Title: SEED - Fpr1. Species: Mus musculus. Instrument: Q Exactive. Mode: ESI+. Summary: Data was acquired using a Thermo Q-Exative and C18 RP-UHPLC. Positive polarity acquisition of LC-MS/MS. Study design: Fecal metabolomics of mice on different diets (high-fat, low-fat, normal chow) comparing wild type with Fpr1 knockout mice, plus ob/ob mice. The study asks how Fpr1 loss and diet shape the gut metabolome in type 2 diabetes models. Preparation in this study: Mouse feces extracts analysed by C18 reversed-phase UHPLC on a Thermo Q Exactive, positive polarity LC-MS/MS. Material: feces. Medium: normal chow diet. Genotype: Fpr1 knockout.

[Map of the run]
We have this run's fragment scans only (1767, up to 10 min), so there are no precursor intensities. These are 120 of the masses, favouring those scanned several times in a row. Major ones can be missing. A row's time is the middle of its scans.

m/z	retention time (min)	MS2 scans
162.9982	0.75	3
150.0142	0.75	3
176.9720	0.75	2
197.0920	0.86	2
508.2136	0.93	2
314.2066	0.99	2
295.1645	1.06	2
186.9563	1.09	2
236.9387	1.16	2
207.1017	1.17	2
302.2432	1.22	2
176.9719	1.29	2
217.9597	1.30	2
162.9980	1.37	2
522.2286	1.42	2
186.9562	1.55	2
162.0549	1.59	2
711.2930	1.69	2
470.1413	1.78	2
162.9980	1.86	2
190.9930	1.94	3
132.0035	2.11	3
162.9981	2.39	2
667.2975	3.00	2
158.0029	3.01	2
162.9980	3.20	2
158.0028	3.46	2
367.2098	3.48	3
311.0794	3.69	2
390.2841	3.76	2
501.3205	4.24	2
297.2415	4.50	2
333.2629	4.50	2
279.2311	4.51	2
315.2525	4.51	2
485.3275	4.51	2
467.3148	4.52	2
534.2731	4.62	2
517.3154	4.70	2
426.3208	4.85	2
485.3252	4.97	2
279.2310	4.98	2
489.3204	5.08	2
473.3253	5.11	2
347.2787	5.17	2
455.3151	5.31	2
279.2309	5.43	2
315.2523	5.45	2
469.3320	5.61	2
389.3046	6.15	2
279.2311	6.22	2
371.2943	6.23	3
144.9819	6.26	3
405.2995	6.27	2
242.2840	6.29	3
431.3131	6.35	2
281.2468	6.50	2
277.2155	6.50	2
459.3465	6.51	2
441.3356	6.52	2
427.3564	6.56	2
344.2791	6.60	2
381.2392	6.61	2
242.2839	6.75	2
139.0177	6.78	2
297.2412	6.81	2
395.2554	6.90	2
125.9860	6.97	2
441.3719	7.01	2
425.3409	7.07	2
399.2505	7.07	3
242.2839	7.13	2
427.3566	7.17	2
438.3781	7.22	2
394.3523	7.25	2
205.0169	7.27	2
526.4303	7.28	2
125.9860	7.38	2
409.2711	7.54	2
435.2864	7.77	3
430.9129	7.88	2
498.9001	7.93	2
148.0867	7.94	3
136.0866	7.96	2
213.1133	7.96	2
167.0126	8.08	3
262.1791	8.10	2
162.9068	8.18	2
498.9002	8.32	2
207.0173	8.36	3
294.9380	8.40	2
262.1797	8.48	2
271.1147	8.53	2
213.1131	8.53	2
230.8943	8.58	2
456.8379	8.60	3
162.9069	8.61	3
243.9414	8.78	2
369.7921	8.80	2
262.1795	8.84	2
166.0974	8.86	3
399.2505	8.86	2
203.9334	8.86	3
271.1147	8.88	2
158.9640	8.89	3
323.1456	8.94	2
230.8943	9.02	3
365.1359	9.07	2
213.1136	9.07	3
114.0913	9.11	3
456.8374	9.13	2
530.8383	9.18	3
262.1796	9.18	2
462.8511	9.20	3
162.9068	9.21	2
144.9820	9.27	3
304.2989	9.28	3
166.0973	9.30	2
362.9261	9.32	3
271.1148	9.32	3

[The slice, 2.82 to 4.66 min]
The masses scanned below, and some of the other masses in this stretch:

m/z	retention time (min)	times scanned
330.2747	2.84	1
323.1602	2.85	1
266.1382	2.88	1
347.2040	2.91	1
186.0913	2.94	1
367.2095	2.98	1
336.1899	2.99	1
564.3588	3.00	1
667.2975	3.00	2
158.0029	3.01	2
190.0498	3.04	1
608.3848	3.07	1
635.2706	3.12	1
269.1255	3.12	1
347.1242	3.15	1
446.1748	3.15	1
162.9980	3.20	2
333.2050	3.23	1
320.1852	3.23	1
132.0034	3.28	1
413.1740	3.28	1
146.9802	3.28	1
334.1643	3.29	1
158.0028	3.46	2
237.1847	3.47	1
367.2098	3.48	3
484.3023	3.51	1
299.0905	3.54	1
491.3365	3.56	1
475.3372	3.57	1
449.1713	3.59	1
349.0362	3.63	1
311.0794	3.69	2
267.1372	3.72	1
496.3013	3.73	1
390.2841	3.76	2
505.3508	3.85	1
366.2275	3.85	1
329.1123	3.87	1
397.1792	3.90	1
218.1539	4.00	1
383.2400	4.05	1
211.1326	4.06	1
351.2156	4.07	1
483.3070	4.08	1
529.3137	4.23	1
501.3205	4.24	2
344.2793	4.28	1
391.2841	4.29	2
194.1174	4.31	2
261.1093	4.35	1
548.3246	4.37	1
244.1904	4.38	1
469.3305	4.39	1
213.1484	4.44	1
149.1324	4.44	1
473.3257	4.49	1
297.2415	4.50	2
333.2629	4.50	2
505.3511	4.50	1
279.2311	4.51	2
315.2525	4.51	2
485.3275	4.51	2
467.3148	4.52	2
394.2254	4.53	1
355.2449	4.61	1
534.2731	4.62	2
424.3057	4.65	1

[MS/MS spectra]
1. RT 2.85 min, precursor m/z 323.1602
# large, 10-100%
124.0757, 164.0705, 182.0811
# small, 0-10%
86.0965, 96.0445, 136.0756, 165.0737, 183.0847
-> Tentative composition C16H23N2O5+.

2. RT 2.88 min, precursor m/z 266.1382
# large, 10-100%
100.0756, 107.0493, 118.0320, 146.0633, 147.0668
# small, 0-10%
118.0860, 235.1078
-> Composition C14H20NO4+; not identified further. A better scan would help confirm this. Some main peaks are unassigned, so the spectrum may be mixed.

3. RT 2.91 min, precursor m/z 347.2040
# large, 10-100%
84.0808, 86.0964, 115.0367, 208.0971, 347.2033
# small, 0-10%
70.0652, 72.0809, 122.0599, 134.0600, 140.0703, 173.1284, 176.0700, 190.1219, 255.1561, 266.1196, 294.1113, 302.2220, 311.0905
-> Small ions: 86.0964 C5H12N+, 84.0808 C5H10N+, 72.0809 C4H10N+, 70.0652 C4H8N+. Possible markers: 86.0964 (leucine or isoleucine immonium), 84.0808 (lysine or pipecolate immonium), 70.0652 (proline immonium).

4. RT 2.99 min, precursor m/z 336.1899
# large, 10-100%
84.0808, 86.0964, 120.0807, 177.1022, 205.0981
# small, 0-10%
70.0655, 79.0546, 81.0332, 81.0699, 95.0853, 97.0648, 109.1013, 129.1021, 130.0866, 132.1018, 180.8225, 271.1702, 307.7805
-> C17H26N3O4+; most likely C17H25N3O4 as [M+H]+. No structure assigned.
Possible structures for C17H25N3O4 [M+H]+ (probability):
  Gly-Phe-Leu, CC(C)CC(NC(=O)C(Cc1ccccc1)NC(=O)CN)C(=O)O, p=20%
  Gly-Phe-Ile, CCC(C)C(NC(=O)C(Cc1ccccc1)NC(=O)CN)C(=O)O, p=6%
  Phe-Gly-Leu, CC(C)CC(NC(=O)CNC(=O)C(N)Cc1ccccc1)C(=O)O, p=3%
  something else, p=71%

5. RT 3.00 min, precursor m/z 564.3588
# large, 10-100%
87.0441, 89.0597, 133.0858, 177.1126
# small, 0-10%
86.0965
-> Assigned product ions: 177.1126 C8H17O4+, 133.0858 C6H13O3+, 89.0597 C4H9O2+. C24H50O13, seen as [M+NH4]+; assigned to dodecaethylene glycol, OCCOCCOCCOCCOCCOCCOCCOCCOCCOCCOCCOCCO. Likely class: Organooxygen compounds.
Possible structures for C24H50O13 [M+NH4]+ (probability):
  dodecaethylene glycol, OCCOCCOCCOCCOCCOCCOCCOCCOCCOCCOCCOCCO, p=96%
  something else, p=4%

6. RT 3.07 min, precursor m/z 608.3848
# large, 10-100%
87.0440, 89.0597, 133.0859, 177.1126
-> C26H54O14, seen as [M+NH4]+; assigned to HO-PEG13-OH, OCCOCCOCCOCCOCCOCCOCCOCCOCCOCCOCCOCCOCCO.
Possible structures for C26H54O14 [M+NH4]+ (probability):
  HO-PEG13-OH, OCCOCCOCCOCCOCCOCCOCCOCCOCCOCCOCCOCCOCCO, p=97%
  something else, p=3%

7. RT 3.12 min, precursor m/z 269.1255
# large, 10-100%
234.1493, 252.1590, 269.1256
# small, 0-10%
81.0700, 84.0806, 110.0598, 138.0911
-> Composition C14H18N2NaO2+; not identified further. Another ion of the same compound would help confirm this. Some main peaks are unassigned, so the spectrum may be mixed.

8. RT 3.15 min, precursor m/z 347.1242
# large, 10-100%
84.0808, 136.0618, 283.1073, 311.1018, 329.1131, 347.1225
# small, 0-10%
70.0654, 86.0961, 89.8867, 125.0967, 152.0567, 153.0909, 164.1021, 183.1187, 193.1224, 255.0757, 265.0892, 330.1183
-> Neutral losses: H2O to 329.1131, CH2O2 + H2O to 283.1073. Candidate ion formulas, none certain: C17H19N2O6+, score 0.69. The first would be C17H18N2O6 as [M+H]+. Assuming C17H19N2O6+: fragment formulas: 329.1131 C17H17N2O5+, 311.1018 C17H15N2O4+, 283.1073 C16H15N2O3+, 84.0808 C5H10N+.

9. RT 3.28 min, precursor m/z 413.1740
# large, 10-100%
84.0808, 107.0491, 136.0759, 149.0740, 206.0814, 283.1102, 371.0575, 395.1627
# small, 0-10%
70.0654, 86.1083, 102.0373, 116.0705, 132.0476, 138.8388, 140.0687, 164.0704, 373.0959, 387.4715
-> Neutral losses: H2O to 395.1627. C19H29N2O6S+; most likely C19H28N2O6S as [M+H]+. No structure assigned. A better scan would help confirm this.
Possible structures for C19H28N2O6S [M+H]+ (probability):
  CC(C)(CO)C(O)C(=O)NCCC(=O)NCCSC(=O)Cc1ccc(O)cc1 (in silico), p=14%
  something else, p=86%

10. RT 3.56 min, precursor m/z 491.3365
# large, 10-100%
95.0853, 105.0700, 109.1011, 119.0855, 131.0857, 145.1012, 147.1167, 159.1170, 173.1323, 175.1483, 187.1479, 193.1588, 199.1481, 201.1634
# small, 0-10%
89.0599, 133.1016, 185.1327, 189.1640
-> C29H47O6+; most likely C29H46O6 as [M+H]+. No structure assigned.

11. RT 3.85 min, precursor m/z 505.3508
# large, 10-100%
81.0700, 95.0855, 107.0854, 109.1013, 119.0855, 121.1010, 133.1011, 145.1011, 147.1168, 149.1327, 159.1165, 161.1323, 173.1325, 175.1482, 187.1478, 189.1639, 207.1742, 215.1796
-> Small ions: 161.1323 C12H17+, 159.1165 C12H15+, 149.1327 C11H17+, 145.1011 C11H13+, 133.1011 C10H13+.

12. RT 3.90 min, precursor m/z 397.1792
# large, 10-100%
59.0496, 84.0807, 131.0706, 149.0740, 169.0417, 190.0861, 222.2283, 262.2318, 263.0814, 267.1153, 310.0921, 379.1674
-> C19H29N2O5S+; most likely C19H28N2O5S as [M+H]+. No structure assigned.

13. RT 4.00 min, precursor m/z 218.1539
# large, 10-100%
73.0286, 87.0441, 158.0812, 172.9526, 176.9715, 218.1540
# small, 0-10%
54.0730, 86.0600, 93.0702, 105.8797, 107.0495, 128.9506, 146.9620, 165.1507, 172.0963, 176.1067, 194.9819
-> Neutral losses: C3H6 to 176.1067. Small ions: 107.0495 C7H7O+, 93.0702 C7H9+, 86.0600 C4H8NO+.

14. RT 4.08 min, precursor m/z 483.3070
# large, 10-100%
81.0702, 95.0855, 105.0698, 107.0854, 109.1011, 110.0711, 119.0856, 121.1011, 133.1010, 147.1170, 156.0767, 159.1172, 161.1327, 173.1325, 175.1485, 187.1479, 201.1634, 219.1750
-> Tentative composition C30H43O5+. Another ion of the same compound would help confirm this.

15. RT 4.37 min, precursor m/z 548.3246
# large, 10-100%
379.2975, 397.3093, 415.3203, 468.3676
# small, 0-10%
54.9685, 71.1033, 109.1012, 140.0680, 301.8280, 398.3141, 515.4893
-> Neutral losses: SO3 to 468.3676. Composition C27H50NO8S+; not identified further. A better scan would help confirm this.

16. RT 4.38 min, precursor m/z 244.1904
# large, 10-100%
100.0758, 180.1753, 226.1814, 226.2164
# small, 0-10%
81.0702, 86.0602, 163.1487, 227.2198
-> Neutral losses: CH2O2 + H2O to 180.1753. Assigned product ions: 180.1753 C12H22N+, 163.1487 C12H19+, 100.0758 C5H10NO+, 86.0602 C4H8NO+. C13H26NO3+; most likely C13H25NO3 as [M+H]+. No structure assigned. Some main peaks are unassigned, so the spectrum may be mixed.

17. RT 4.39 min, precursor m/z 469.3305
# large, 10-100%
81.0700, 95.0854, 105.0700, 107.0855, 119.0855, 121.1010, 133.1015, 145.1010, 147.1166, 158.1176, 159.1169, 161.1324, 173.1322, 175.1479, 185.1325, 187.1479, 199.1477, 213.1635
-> Composition C30H45O4+; not identified further.
Possible structures (probability):
  Quillaic acid, CC1(C)CCC2(C(=O)O)C(O)CC3(C)C(=CCC4C5(C)CCC(O)C(C)(C=O)C5CCC43C)C2C1 as [M+H-H2O]+, p=9%
  Myrianthic acid, CC1CCC2(C(=O)O)CCC3(C)C(=CCC4C5(C)CC(O)C(O)C(C)(CO)C5CCC43C)C2C1(C)O as [M+H-2H2O]+, p=4%
  Arjungenin, CC1(C)CCC2(C(=O)O)CCC3(C)C(=CCC4C5(C)CC(O)C(O)C(C)(CO)C5CCC43C)C2C1O as [M+H-2H2O]+, p=3%
  something else, p=84%

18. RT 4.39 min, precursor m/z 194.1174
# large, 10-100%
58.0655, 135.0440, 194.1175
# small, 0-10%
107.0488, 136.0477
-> Neutral losses: C3H9N to 135.0440. Fragments: 135.0440 C8H7O2+, 107.0488 C7H7O+, 58.0655 C3H8N+. [M]+ of C11H16NO2; best candidate, uncertain: (4-carboxyphenyl)methyl-trimethylazanium, C[N+](C)(C)Cc1ccc(C(=O)O)cc1.
Possible structures for C11H16NO2 [M]+ (probability):
  (4-carboxyphenyl)methyl-trimethylazanium, C[N+](C)(C)Cc1ccc(C(=O)O)cc1, p=58%
  (3-carboxyphenyl)methyl-trimethylazanium, C[N+](C)(C)Cc1cccc(C(=O)O)c1, p=6%
  something else, p=36%

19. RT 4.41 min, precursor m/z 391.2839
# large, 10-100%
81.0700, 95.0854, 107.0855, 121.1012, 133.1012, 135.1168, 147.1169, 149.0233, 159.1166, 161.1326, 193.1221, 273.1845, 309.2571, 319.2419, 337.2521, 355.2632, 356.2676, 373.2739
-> Neutral losses: H2O to 373.2739, 2 H2O to 355.2632, 3 H2O to 337.2521. Peaks explained: 355.2632 C24H35O2+, 337.2521 C24H33O+, 161.1326 C12H17+, 149.0233 C8H5O3+, 135.1168 C10H15+, 81.0700 C6H9+. Likely 12-Ketolithocholic acid, CC(CCC(=O)O)C1CCC2C3CCC4CC(O)CCC4(C)C3CC(=O)C12C or a close isomer (C24H38O4, [M+H]+). Likely class: Steroids and steroid derivatives.
Possible structures for C24H38O4 [M+H]+ (probability):
  12-Ketolithocholic acid, CC(CCC(=O)O)C1CCC2C3CCC4CC(O)CCC4(C)C3CC(=O)C12C, p=28%
  3beta-Hydroxy-11-oxo-5beta-cholan-24-oic Acid, CC(CCC(=O)O)C1CCC2C3CCC4CC(O)CCC4(C)C3C(=O)CC12C, p=12%
  3alpha,7beta-Dihydroxy-5beta-chol-22-en-24-oic Acid, CC(C=CC(=O)O)C1CCC2C3C(O)CC4CC(O)CCC4(C)C3CCC12C, p=6%
  7beta-Hydroxy-12-oxo-5beta-cholan-24-oic Acid, CC(CCC(=O)O)C1CCC2C3C(O)CC4CCCCC4(C)C3CC(=O)C12C, p=5%
  something else, p=49%

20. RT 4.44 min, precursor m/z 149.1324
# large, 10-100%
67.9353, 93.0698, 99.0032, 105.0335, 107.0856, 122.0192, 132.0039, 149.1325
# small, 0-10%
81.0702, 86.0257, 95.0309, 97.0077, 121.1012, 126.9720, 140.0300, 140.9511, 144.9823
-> Neutral losses: C3H6 to 107.0856, C4H8 to 93.0698. Tentative composition C11H17+. Some main peaks are unassigned, so the spectrum may be mixed.

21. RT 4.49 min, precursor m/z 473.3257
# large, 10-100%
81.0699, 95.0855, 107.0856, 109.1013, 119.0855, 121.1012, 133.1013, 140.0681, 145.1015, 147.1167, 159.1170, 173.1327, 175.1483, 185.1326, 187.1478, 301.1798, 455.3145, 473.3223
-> Neutral losses: H2O to 455.3145. Fragment formulas: 301.1798 C19H25O3+, 187.1478 C14H19+, 175.1483 C13H19+, 133.1013 C10H13+, 109.1013 C8H13+, 95.0855 C7H11+. Tentative composition C29H45O5+.

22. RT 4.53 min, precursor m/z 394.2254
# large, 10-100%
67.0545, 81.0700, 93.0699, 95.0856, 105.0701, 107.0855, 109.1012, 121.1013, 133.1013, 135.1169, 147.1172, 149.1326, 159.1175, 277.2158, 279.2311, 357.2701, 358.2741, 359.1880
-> Neutral losses: H2O + NH3 to 359.1880. C18H36NO6S+; most likely C18H32O6S as [M+NH4]+. No structure assigned. A better scan would help confirm this.

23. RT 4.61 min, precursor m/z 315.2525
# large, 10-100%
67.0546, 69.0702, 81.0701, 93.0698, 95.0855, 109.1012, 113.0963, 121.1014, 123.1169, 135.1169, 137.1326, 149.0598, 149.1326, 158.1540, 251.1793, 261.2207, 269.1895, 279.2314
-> Neutral losses: 2 H2O to 279.2314, 3 H2O to 261.2207. C18H35O4+; most likely C18H34O4 as [M+H]+. No structure assigned.

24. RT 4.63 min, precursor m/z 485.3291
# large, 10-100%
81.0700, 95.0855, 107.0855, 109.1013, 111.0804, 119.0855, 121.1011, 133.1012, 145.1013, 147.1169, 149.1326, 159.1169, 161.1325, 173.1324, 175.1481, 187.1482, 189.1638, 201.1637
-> Assigned ions: 201.1637 C15H21+, 173.1324 C13H17+, 111.0804 C7H11O+. C30H45O5+; most likely C30H44O5 as [M+H]+. No structure assigned. Likely class: Prenol lipids.

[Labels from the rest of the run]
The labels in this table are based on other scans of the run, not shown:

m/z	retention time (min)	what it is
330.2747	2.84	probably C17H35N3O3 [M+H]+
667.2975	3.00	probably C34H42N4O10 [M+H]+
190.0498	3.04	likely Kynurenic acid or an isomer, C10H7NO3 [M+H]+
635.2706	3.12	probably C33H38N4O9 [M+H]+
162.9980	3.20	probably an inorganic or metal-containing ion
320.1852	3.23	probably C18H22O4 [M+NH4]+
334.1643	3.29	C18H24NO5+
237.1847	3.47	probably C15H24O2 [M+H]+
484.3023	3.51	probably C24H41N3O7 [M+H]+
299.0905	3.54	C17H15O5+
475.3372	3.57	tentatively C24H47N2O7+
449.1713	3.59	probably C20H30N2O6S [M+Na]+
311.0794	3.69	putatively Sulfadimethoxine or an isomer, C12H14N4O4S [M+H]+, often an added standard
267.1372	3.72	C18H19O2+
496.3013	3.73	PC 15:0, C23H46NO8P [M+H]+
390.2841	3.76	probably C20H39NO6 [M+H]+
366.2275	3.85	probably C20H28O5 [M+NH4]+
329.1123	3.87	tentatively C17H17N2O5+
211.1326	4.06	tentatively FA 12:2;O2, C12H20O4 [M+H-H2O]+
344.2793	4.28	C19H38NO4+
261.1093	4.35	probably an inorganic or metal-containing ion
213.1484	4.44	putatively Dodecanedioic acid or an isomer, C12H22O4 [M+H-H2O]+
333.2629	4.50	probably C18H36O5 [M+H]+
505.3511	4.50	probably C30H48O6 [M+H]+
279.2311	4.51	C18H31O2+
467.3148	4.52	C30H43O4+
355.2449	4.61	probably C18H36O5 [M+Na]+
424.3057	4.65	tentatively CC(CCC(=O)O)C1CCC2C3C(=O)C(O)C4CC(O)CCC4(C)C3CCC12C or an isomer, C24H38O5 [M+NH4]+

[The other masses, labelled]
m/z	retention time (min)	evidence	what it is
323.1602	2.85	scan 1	tentatively C16H23N2O5+
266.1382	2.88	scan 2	probably C14H20NO4+ (the spectrum may be mixed)
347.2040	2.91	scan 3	no label
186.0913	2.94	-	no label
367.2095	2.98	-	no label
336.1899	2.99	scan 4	probably C17H25N3O4 [M+H]+
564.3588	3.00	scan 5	dodecaethylene glycol, C24H50O13 [M+NH4]+, usually a lab contaminant
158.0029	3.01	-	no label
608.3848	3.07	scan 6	HO-PEG13-OH, C26H54O14 [M+NH4]+, usually a lab contaminant
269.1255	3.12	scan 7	probably C14H18N2NaO2+ (the spectrum may be mixed)
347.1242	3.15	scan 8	no label
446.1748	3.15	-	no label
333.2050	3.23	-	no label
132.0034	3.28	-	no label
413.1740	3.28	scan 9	probably C19H28N2O6S [M+H]+
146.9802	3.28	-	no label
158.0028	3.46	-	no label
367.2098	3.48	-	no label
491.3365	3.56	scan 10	probably C29H46O6 [M+H]+
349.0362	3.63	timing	probably [M+K]+ of the molecule that gives 311.0794 (putatively Sulfadimethoxine or an isomer), often an added standard
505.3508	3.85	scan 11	no label
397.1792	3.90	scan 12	probably C19H28N2O5S [M+H]+
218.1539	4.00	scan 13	no label
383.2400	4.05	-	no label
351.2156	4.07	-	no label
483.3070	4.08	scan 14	tentatively C30H43O5+
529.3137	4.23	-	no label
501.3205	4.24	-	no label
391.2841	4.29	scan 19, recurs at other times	likely 12-Ketolithocholic acid or an isomer, C24H38O4 [M+H]+ (perhaps background, or a peak's tail)
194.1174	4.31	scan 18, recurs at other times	tentatively (4-carboxyphenyl)methyl-trimethylazanium, C11H16NO2 [M]+, usually a lab contaminant (perhaps background, or a peak's tail)
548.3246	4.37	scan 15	probably C27H50NO8S+
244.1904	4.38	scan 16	probably C13H25NO3 [M+H]+ (the spectrum may be mixed)
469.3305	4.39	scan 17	C30H45O4+
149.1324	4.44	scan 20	tentatively C11H17+ (the spectrum may be mixed)
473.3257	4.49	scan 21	tentatively C29H45O5+
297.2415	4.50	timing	probably [M+H-2H2O]+ of the molecule that gives 333.2629 (C18H36O5)
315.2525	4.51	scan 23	probably C18H34O4 [M+H]+
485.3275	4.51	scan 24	probably C30H44O5 [M+H]+
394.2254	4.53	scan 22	probably C18H32O6S [M+NH4]+
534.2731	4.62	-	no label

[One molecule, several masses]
- At 3.69 min, 2 masses probably come from one molecule, putatively Sulfadimethoxine or an isomer (C12H14N4O4S), often an added standard: 311.0794 [M+H]+ and 349.0362 [M+K]+.
- At 4.50 min, 2 masses probably come from one molecule, C18H36O5: 333.2629 [M+H]+ and 297.2415 [M+H-2H2O]+.